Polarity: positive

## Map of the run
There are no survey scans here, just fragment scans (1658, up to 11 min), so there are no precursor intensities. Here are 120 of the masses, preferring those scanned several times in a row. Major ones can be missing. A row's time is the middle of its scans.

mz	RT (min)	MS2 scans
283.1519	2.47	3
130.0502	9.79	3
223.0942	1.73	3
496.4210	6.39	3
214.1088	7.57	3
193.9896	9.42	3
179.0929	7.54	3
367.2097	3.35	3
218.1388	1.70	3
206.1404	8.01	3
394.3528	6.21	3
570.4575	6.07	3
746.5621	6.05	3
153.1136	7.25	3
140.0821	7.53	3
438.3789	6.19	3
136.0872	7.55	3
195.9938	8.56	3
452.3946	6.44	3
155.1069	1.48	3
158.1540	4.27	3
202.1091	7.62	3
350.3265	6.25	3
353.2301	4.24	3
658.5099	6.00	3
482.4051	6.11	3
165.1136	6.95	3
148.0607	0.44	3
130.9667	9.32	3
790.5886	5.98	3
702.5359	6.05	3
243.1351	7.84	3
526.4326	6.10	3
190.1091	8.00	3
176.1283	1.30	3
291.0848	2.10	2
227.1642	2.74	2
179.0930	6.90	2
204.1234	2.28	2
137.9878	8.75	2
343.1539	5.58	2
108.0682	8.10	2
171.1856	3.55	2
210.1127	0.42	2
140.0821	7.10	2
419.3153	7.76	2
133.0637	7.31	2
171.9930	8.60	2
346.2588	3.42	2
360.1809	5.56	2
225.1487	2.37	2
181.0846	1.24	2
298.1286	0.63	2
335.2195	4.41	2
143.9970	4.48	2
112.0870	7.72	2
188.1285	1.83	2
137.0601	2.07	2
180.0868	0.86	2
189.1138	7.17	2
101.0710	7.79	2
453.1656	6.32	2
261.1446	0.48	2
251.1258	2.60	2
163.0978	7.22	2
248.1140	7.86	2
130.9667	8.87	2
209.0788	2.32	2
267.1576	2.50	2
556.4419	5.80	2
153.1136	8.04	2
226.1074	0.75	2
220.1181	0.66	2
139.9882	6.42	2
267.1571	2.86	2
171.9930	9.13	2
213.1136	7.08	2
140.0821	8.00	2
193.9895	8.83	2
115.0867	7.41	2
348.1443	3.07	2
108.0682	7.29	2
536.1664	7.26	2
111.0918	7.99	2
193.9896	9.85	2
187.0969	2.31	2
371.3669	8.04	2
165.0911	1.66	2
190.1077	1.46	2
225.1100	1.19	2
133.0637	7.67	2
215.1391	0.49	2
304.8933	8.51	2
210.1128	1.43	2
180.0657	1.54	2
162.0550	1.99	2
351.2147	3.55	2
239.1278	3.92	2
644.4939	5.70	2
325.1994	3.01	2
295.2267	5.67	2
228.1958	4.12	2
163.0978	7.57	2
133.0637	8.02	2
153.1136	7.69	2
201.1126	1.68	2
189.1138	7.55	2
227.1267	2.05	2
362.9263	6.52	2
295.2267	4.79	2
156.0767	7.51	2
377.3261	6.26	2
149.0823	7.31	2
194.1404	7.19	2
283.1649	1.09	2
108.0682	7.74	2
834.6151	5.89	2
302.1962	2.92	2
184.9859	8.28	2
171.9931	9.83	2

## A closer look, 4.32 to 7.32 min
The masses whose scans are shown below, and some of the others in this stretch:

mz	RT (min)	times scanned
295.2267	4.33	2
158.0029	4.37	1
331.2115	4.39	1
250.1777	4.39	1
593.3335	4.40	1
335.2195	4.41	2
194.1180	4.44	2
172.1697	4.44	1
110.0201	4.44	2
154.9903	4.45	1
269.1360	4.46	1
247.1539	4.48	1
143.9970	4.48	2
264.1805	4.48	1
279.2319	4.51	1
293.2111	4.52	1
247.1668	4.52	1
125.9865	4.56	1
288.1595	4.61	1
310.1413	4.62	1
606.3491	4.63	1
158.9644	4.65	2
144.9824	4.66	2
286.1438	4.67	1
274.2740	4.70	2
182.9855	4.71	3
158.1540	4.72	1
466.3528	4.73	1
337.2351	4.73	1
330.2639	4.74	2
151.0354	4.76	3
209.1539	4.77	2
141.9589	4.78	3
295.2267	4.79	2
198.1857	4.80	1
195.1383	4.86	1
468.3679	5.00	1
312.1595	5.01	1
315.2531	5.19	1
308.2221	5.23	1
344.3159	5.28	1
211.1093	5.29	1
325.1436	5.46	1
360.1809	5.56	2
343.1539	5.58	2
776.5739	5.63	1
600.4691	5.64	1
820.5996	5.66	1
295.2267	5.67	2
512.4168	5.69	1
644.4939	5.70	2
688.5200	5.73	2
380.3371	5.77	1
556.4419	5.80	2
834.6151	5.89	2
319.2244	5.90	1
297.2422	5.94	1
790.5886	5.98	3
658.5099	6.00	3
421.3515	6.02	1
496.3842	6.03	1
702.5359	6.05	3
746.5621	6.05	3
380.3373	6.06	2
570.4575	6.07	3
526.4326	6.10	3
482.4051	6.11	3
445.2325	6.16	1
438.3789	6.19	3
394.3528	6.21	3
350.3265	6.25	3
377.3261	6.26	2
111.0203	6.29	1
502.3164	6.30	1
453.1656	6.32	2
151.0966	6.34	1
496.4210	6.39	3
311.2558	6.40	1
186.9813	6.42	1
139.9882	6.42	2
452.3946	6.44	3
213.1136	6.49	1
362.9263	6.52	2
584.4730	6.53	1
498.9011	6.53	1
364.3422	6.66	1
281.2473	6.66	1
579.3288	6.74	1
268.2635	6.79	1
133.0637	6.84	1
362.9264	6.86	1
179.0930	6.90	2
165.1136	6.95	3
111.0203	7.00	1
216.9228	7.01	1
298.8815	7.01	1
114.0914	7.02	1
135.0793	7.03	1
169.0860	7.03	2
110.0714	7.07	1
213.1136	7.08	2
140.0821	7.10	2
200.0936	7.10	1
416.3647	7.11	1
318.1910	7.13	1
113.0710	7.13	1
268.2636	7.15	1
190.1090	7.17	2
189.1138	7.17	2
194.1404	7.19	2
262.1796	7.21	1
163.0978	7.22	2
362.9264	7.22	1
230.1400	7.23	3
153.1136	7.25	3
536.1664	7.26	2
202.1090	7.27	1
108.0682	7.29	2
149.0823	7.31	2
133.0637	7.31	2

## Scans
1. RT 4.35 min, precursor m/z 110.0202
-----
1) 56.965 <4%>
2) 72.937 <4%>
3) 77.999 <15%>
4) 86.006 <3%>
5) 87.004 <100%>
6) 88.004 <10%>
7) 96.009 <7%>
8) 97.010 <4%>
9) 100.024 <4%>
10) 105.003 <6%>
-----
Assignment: Likely inorganic or metal-containing ion. This scan alone may not settle the call.

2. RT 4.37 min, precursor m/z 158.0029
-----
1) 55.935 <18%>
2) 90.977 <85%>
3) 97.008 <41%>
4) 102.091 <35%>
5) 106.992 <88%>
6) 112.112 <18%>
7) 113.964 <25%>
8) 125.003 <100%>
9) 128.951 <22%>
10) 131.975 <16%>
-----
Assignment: No annotation.

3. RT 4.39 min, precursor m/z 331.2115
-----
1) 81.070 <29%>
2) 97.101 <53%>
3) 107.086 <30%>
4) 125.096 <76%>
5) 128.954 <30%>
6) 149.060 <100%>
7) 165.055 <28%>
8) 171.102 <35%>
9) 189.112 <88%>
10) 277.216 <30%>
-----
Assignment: Assigned ions: 189.112 C9H17O4+, 149.060 C9H9O2+. Likely formula C17H30O6 ([M+H]+, ion C17H31O6+).

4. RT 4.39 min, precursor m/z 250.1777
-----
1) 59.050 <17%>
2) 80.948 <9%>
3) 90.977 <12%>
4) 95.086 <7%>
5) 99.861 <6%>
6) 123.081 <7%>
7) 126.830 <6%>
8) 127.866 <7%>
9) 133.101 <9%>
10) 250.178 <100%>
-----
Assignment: Ion formula C13H25NNaO2+; adduct and structure open. This ion alone may not settle the call.

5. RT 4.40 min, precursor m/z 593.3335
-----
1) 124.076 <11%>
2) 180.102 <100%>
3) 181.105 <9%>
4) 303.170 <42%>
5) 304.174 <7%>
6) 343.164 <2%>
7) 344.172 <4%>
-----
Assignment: [M+H]+ of C33H44N4O6; best candidate, uncertain: Urobilinogen, CCC1=C(C)C(Cc2[nH]c(Cc3[nH]c(CC4NC(=O)C(C)=C4CC)c(C)c3CCC(=O)O)c(CCC(=O)O)c2C)NC1=O. Likely class: Tetrapyrroles and derivatives.
Chance of each structure for C33H44N4O6 [M+H]+: Urobilinogen, CCC1=C(C)C(Cc2[nH]c(Cc3[nH]c(CC4NC(=O)C(C)=C4CC)c(C)c3CCC(=O)O)c(CCC(=O)O)c2C)NC1=O: 0.65 | CCC1=C(C)C(Cc2[nH]c(Cc3[nH]c(CC4NC(=O)C(CC)=C4C)c(C)c3CCC(=O)O)c(CCC(=O)O)c2C)NC1=O: 0.06 | not listed: 0.29

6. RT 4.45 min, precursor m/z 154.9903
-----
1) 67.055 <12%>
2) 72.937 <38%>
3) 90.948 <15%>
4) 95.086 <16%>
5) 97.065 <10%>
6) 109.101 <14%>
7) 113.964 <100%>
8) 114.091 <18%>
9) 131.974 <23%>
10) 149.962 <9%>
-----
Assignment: Reads as iron adduct ion (FeC4H7N2O+).

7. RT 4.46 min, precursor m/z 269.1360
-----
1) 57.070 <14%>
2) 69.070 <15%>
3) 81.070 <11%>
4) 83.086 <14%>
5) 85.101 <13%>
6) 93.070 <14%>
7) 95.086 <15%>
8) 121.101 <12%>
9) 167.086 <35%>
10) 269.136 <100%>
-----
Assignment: Ion formula C12H22NaO5+; adduct and structure open. This ion alone may not settle the call.

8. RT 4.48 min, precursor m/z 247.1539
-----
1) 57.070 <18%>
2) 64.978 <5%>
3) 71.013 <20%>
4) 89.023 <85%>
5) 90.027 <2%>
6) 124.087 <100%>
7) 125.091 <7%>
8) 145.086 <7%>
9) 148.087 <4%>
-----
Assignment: Peaks explained: 89.023 C3H5O3+, 71.013 C3H3O2+, 57.070 C4H9+. Ion formula C12H23O5+; adduct and structure open. Likely class: Hydroxy acids and derivatives.

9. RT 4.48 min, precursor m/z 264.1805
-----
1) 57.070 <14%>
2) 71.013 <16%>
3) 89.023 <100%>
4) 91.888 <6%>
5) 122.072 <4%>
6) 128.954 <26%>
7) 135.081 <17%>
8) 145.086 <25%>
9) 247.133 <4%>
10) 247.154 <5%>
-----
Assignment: [M+NH4]+ of C12H22O5, probably dibutyl (s)-malate, CCCCOC(=O)CC(O)C(=O)OCCCC.
Chance of each structure for C12H22O5 [M+NH4]+: dibutyl (s)-malate, CCCCOC(=O)CC(O)C(=O)OCCCC: 0.70 | not listed: 0.30

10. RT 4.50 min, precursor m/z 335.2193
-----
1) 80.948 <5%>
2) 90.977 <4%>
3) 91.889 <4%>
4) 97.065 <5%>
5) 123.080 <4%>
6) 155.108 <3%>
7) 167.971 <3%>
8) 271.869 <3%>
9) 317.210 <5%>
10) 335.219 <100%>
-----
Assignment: Neutral losses: H2O to 317.210. Fragment formulas: 317.210 C18H30NaO3+, 155.108 C9H15O2+, 123.080 C8H11O+, 97.065 C6H9O+. Tentative composition C18H32NaO4+.

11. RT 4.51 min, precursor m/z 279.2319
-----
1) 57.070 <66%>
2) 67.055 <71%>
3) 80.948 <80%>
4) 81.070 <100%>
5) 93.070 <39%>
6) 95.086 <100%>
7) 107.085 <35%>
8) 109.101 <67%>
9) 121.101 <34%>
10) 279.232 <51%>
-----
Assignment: Peaks explained: 109.101 C8H13+, 95.086 C7H11+, 93.070 C7H9+, 81.070 C6H9+, 67.055 C5H7+, 57.070 C4H9+. Tentatively the lipid FA 18:2;O (C18H32O3, [M+H-H2O]+).

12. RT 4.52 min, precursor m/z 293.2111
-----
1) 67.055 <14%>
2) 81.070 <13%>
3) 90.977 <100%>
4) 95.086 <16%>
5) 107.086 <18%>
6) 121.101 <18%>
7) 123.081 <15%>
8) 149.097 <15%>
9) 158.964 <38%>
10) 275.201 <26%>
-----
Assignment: Neutral losses: H2O to 275.201. Ion formula C18H29O3+; adduct and structure open.

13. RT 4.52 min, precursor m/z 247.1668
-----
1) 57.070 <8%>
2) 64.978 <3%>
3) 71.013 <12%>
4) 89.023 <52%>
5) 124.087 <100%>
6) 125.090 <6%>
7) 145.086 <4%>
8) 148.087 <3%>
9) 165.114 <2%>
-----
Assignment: Ion formula C14H24NaO2+; adduct and structure open. This ion alone may not settle the call.

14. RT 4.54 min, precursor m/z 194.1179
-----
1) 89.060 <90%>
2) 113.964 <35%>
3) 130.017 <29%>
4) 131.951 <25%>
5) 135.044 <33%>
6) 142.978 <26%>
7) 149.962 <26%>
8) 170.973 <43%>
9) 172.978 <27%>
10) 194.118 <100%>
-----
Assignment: Neutral losses: C3H9N to 135.044. Tentative composition C11H16NO2+. This scan alone may not settle the call. Much of the strong signal is not assigned to this ion.

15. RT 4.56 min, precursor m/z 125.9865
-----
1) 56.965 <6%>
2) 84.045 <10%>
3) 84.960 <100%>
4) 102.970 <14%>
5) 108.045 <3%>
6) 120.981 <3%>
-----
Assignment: Reads as calcium adduct ion (CaC3H4NO2+).

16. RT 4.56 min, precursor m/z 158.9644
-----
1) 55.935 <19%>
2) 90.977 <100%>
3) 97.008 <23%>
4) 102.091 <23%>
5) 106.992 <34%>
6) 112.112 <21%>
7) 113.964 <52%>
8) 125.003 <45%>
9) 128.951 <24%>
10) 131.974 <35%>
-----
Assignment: Unknown.

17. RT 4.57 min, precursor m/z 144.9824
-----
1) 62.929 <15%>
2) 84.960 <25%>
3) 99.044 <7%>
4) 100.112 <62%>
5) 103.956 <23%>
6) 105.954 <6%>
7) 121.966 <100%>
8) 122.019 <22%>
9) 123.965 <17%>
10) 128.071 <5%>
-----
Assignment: Likely inorganic or metal-containing ion. This scan alone may not settle the call.

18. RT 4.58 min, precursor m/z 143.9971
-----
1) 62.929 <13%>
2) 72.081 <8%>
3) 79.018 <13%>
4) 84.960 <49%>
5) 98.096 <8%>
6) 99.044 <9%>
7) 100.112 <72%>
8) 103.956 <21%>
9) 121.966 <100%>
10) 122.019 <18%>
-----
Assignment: Low-mass fragments fit 79.018 C5H3O+.

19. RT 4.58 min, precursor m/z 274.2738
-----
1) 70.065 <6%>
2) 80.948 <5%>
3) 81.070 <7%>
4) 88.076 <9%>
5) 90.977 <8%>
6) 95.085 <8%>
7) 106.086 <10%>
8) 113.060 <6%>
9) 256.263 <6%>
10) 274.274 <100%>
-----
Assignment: Neutral losses: H2O to 256.263. Assigned product ions: 106.086 C4H12NO2+, 88.076 C4H10NO+. Ion formula C16H36NO2+; adduct and structure open.

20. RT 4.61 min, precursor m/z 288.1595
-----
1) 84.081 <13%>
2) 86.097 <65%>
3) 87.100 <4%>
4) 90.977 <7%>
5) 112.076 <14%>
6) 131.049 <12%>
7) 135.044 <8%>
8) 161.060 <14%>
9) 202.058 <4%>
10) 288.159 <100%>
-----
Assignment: [M+H]+ of C17H21NO3; a weak lead is Piperanine, O=C(C=CCCc1ccc2c(c1)OCO2)N1CCCCC1 or something close to it. Likely class: Benzodioxoles.

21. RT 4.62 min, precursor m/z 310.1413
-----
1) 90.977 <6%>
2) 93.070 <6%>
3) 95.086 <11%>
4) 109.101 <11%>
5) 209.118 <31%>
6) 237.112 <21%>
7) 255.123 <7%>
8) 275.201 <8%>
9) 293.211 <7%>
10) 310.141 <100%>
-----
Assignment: Comes out with scan 20, and the two masses fit one molecule, C17H21NO3, as [M+H]+ there and [M+Na]+ here. So this ion is probably C17H21NNaO3+.
Chance of each structure for C17H21NO3 [M+Na]+: 3-cyclohexyl-3-(3-oxo-1H-isoindol-2-yl)propanoic acid, O=C(O)CC(C1CCCCC1)N1Cc2ccccc2C1=O: 0.10 | 3-[5-(4-methoxyphenyl)-1-propylpyrrol-2-yl]propanoic acid, CCCn1c(CCC(=O)O)ccc1-c1ccc(OC)cc1: 0.05 | not listed: 0.85

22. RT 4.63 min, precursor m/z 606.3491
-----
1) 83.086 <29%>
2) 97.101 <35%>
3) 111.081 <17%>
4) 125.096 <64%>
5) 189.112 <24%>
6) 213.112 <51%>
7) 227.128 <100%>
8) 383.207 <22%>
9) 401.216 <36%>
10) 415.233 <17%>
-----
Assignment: Tentative composition C29H52NO12+.

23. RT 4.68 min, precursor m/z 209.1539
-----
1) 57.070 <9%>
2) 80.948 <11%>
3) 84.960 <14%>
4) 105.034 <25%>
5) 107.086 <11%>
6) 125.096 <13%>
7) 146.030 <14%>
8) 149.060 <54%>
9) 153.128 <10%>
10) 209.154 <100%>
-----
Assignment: Tentative composition C13H21O2+.

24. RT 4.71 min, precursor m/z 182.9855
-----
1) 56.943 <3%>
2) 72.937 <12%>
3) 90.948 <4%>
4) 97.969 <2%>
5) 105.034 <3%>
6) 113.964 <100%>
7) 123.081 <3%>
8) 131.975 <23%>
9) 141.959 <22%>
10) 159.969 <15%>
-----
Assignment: Likely inorganic or metal-containing ion.

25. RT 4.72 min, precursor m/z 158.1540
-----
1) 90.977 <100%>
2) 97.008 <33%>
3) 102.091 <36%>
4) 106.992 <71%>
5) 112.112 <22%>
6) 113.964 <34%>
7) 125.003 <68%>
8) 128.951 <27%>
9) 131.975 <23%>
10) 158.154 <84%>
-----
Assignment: Neutral losses: C2H6O to 112.112, C4H8 to 102.091. Ion formula C9H20NO+; adduct and structure open. Much of the strong signal is not assigned to this ion.

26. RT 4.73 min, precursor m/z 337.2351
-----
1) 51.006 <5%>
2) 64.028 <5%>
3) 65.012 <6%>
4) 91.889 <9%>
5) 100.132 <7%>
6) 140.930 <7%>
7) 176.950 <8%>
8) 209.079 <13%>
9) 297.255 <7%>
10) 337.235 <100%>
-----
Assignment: [M+Na]+ of C18H34O4; best candidate, uncertain: Dibutyl sebacate, CCCCOC(=O)CCCCCCCCC(=O)OCCCC.

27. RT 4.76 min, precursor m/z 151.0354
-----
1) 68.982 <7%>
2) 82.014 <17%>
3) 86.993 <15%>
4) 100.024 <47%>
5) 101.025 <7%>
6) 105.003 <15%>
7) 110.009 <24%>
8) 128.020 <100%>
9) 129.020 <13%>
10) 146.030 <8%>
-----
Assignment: Reads as magnesium adduct ion (MgC5H7N2O2+).

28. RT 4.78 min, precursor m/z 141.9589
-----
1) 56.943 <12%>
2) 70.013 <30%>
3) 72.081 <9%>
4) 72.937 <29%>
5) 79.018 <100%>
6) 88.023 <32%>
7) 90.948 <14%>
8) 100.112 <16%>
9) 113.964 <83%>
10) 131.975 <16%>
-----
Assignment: Reads as iron adduct ion (FeC3H4NO2+).

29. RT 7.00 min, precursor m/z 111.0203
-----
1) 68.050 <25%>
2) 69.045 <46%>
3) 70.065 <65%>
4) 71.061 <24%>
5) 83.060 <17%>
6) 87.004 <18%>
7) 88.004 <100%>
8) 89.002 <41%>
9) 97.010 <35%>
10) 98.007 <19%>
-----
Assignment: No annotation.

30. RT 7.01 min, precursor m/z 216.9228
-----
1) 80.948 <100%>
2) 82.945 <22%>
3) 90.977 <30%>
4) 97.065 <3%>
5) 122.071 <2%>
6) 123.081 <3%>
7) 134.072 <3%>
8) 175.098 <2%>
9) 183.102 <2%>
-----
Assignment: Reads as salt cluster ion (C2O2ClF3Na3+).

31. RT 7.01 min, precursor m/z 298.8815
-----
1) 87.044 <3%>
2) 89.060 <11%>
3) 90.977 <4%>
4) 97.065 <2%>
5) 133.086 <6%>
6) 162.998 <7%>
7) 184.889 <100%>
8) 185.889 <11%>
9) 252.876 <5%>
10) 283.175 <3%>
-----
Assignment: Likely inorganic or metal-containing ion.

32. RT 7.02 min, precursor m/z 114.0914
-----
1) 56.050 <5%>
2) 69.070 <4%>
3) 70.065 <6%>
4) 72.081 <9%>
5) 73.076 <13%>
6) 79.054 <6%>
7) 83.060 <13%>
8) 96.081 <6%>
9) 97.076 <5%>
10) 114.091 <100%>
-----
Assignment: Neutral losses: H2O to 96.081, H2O + NH3 to 79.054, C2H2O to 72.081, CH3NO to 69.070. Likely formula C6H11NO ([M+H]+, ion C6H12NO+).

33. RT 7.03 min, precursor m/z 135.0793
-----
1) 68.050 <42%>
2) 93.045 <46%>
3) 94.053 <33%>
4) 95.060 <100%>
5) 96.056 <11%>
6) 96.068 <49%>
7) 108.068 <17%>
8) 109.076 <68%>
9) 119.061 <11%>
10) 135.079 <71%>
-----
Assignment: Neutral losses: HCN to 108.068. Low-mass fragments fit 119.061 C7H7N2+, 96.056 C4H6N3+, 95.060 C5H7N2+, 93.045 C5H5N2+, 68.050 C4H6N+.

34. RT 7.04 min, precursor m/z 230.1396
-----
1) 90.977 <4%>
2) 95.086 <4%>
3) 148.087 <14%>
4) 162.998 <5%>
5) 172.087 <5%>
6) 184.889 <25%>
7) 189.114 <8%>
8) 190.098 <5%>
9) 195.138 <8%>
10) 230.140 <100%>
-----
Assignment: Tentative composition C12H16N5+. This spectrum alone may not be enough to confirm it.

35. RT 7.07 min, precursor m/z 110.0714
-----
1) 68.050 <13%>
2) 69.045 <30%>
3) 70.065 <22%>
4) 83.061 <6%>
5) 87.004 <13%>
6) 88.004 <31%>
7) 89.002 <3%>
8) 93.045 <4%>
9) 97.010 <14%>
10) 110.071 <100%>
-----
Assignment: Neutral losses: NH3 to 93.045, HCN to 83.061. Ion formula C5H8N3+; adduct and structure open.

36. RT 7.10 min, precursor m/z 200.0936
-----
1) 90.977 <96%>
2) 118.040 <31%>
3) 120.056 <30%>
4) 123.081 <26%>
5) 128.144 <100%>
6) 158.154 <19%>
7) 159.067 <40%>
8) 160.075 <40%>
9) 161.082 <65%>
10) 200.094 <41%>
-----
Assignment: Tentative composition C10H10N5+. This spectrum alone may not be enough to confirm it.

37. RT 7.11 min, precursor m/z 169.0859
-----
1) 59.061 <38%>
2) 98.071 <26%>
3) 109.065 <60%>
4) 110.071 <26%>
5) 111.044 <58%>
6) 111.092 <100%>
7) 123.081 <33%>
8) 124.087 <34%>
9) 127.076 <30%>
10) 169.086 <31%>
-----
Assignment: Neutral losses: C2H2O to 127.076, CH2O2 to 123.081, C2H4O2 to 109.065. Low-mass fragments fit 124.087 C6H10N3+, 111.092 C6H11N2+, 111.044 C6H7O2+, 109.065 C7H9O+, 59.061 C2H7N2+.

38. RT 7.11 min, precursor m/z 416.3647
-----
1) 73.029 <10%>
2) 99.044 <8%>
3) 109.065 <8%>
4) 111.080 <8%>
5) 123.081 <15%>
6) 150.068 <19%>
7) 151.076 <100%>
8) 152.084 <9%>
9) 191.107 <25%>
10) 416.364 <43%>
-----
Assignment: Low-mass fragments fit 123.081 C8H11O+, 111.080 C7H11O+, 109.065 C7H9O+, 99.044 C5H7O2+, 73.029 C3H5O2+.

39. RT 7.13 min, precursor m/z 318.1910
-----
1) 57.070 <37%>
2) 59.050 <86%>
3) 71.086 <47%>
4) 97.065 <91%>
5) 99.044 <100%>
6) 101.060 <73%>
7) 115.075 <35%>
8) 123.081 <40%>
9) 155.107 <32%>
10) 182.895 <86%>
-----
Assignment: Likely formula C15H24O6 ([M+NH4]+, ion C15H28NO6+).

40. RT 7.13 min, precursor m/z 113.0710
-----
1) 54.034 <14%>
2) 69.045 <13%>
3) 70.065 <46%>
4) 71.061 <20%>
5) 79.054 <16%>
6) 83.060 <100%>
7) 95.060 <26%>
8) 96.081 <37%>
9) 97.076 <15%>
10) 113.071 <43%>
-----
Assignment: Neutral losses: H2O to 95.060, CH2O to 83.060, C2H2O to 71.061, HNCO to 70.065. Assigned product ions: 83.060 C4H7N2+, 70.065 C4H8N+. Likely formula C5H8N2O ([M+H]+, ion C5H9N2O+).

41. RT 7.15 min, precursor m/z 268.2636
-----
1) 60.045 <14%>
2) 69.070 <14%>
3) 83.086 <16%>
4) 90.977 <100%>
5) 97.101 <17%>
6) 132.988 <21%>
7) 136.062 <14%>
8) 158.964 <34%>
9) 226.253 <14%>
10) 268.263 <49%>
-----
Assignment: Neutral losses: C2H2O to 226.253. Tentative composition C17H34NO+. This scan alone may not settle the call. Much of the strong signal is not assigned to this ion.

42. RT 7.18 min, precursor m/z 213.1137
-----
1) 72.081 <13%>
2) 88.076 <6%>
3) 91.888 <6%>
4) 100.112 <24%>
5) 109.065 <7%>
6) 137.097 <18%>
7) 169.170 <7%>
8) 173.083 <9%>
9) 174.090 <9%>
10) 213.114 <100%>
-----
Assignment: Low-mass fragments fit 173.083 C9H9N4+, 137.097 C9H13O+, 109.065 C7H9O+, 100.112 C6H14N+, 72.081 C4H10N+.

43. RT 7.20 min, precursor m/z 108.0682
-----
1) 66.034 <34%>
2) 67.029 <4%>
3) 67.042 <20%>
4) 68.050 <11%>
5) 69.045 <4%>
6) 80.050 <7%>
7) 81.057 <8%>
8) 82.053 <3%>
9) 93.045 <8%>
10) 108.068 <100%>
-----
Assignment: Neutral losses: HCN to 81.057. Low-mass fragments fit 93.045 C5H5N2+, 80.050 C5H6N+, 68.050 C4H6N+, 67.029 C3H3N2+, 66.034 C4H4N+.

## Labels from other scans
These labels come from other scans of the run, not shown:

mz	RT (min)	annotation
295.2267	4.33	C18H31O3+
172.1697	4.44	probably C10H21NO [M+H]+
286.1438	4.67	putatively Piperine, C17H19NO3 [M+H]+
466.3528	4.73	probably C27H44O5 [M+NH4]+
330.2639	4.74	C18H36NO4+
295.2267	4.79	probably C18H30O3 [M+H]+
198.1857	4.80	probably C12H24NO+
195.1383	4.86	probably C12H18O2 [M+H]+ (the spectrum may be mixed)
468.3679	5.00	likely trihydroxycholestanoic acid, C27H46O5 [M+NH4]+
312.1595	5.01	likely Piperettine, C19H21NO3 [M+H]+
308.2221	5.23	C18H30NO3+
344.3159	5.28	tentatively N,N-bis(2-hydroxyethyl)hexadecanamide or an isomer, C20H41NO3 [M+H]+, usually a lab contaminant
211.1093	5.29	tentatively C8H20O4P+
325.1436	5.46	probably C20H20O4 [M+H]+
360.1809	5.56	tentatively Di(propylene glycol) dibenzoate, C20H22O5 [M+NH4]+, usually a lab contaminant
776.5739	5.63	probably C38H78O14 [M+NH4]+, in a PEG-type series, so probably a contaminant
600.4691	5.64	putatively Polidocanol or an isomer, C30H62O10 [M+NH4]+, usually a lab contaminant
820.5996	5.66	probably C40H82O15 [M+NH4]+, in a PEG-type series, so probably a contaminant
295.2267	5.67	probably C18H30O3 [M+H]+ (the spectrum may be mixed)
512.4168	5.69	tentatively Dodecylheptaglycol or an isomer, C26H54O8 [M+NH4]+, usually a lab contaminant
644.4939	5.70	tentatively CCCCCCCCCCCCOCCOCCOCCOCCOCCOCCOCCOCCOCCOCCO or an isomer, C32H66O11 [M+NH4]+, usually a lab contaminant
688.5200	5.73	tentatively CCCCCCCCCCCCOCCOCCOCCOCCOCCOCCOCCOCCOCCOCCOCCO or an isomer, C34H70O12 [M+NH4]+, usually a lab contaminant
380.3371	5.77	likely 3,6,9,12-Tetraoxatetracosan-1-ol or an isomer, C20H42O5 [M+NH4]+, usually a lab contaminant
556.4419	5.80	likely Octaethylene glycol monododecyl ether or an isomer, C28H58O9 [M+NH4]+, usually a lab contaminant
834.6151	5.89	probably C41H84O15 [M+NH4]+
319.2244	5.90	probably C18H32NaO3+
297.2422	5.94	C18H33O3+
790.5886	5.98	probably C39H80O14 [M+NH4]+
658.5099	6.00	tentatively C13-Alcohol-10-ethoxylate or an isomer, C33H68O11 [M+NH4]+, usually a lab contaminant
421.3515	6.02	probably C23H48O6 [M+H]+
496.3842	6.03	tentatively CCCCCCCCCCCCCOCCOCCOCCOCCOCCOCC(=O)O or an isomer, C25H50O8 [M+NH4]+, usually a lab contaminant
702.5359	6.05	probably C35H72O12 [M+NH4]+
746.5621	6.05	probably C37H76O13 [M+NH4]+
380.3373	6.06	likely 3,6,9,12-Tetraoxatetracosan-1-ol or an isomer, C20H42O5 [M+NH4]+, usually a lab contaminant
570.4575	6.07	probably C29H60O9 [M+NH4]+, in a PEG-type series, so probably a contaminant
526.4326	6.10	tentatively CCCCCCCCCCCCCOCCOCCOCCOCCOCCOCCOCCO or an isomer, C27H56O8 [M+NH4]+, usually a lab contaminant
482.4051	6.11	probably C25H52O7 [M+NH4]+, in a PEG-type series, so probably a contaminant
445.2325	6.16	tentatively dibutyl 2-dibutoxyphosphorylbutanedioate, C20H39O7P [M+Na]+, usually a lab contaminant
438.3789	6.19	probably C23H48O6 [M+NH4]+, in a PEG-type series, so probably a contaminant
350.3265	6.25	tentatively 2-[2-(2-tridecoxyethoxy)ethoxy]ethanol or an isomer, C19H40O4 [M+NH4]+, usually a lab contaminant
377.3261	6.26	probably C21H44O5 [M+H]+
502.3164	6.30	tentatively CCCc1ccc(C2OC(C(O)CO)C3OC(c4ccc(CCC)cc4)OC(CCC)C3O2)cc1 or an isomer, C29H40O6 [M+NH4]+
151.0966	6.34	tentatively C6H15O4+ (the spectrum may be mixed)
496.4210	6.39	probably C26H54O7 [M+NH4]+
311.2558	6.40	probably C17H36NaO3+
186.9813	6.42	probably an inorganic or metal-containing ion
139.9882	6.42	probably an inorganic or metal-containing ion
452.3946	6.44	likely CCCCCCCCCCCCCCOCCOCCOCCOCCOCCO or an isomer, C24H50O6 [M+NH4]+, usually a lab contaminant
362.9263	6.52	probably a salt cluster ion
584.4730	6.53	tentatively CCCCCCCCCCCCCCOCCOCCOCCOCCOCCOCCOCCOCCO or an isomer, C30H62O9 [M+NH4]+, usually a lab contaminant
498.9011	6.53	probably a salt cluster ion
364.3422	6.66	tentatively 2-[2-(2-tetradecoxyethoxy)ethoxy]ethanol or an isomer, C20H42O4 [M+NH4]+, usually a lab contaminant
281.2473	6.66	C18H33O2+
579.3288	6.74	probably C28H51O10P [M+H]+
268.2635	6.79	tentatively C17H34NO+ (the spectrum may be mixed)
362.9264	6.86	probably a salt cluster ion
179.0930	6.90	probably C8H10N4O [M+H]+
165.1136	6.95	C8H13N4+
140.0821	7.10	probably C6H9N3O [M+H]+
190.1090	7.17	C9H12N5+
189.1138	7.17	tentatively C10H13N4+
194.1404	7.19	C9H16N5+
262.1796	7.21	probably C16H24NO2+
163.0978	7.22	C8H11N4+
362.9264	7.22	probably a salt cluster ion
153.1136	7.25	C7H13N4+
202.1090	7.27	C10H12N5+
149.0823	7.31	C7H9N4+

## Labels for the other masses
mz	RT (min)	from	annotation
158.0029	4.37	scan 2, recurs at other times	unknown (perhaps background, or a peak's tail)
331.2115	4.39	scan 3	probably C17H30O6 [M+H]+
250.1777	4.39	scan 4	probably C13H25NNaO2+
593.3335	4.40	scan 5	tentatively Urobilinogen, C33H44N4O6 [M+H]+
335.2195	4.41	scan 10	tentatively C18H32NaO4+
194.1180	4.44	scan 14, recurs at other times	tentatively C11H16NO2+ (the spectrum may be mixed) (perhaps background, or a peak's tail)
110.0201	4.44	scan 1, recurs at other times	probably an inorganic or metal-containing ion (perhaps background, or a peak's tail)
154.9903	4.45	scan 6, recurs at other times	probably an iron adduct ion (perhaps background, or a peak's tail)
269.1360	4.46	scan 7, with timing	probably [M+Na]+ of the molecule that gives 264.1805 (likely dibutyl (s)-malate), usually a lab contaminant
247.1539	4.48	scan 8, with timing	probably [M+H]+ of the molecule that gives 264.1805 (likely dibutyl (s)-malate), usually a lab contaminant
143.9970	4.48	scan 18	unknown
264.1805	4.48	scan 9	likely dibutyl (s)-malate, C12H22O5 [M+NH4]+, usually a lab contaminant
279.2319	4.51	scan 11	tentatively FA 18:2;O, C18H32O3 [M+H-H2O]+
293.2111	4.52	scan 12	C18H29O3+
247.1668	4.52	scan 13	probably C14H24NaO2+
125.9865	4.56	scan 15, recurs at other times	probably a calcium adduct ion (perhaps background, or a peak's tail)
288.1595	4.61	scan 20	tentatively Piperanine or an isomer, C17H21NO3 [M+H]+
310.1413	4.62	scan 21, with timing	probably [M+Na]+ of the molecule that gives 288.1595 (tentatively Piperanine or an isomer)
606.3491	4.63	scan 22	tentatively C29H52NO12+
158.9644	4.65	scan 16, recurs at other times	unknown (perhaps background, or a peak's tail)
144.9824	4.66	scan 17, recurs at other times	probably an inorganic or metal-containing ion (perhaps background, or a peak's tail)
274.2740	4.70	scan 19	probably C16H36NO2+
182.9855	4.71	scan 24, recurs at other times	probably an inorganic or metal-containing ion (perhaps background, or a peak's tail)
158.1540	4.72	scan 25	probably C9H20NO+ (the spectrum may be mixed)
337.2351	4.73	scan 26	tentatively Dibutyl sebacate, C18H34O4 [M+Na]+, usually a lab contaminant
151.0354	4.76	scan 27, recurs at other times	probably a magnesium adduct ion (perhaps background, or a peak's tail)
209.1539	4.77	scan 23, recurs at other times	tentatively C13H21O2+ (perhaps background, or a peak's tail)
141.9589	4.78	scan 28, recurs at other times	probably an iron adduct ion (perhaps background, or a peak's tail)
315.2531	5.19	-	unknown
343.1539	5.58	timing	probably [M+H]+ of the molecule that gives 360.1809 (tentatively Di(propylene glycol) dibenzoate), usually a lab contaminant
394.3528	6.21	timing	probably [M+NH4]+ of the molecule that gives 377.3261 (C21H44O5)
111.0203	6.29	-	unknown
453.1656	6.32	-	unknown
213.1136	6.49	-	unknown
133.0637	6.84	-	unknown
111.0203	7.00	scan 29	unknown
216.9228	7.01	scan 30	probably a salt cluster ion
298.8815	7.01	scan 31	probably an inorganic or metal-containing ion
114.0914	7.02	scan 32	probably C6H11NO [M+H]+
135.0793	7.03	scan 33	unknown
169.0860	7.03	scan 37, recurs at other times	unknown (perhaps background, or a peak's tail)
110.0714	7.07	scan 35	C5H8N3+
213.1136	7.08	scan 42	unknown
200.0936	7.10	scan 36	tentatively C10H10N5+
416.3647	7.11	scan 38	unknown
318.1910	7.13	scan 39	probably C15H24O6 [M+NH4]+
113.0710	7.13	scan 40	probably C5H8N2O [M+H]+
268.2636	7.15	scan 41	tentatively C17H34NO+ (the spectrum may be mixed)
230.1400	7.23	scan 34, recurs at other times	tentatively C12H16N5+ (perhaps background, or a peak's tail)
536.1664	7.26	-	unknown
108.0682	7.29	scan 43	unknown
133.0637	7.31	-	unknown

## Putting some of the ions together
- At 4.48 min, 3 masses probably come from one molecule, likely dibutyl (s)-malate (C12H22O5), usually a lab contaminant: 264.1805 [M+NH4]+, 247.1539 [M+H]+ and 269.1360 [M+Na]+.
- At 4.61 min, 2 masses probably come from one molecule, tentatively Piperanine or an isomer (C17H21NO3): 288.1595 [M+H]+ and 310.1413 [M+Na]+.
- At 5.56 min, 2 masses probably come from one molecule, tentatively Di(propylene glycol) dibenzoate (C20H22O5), usually a lab contaminant: 360.1809 [M+NH4]+ and 343.1539 [M+H]+.
- At 6.26 min, 2 masses probably come from one molecule, C21H44O5: 377.3261 [M+H]+ and 394.3528 [M+NH4]+.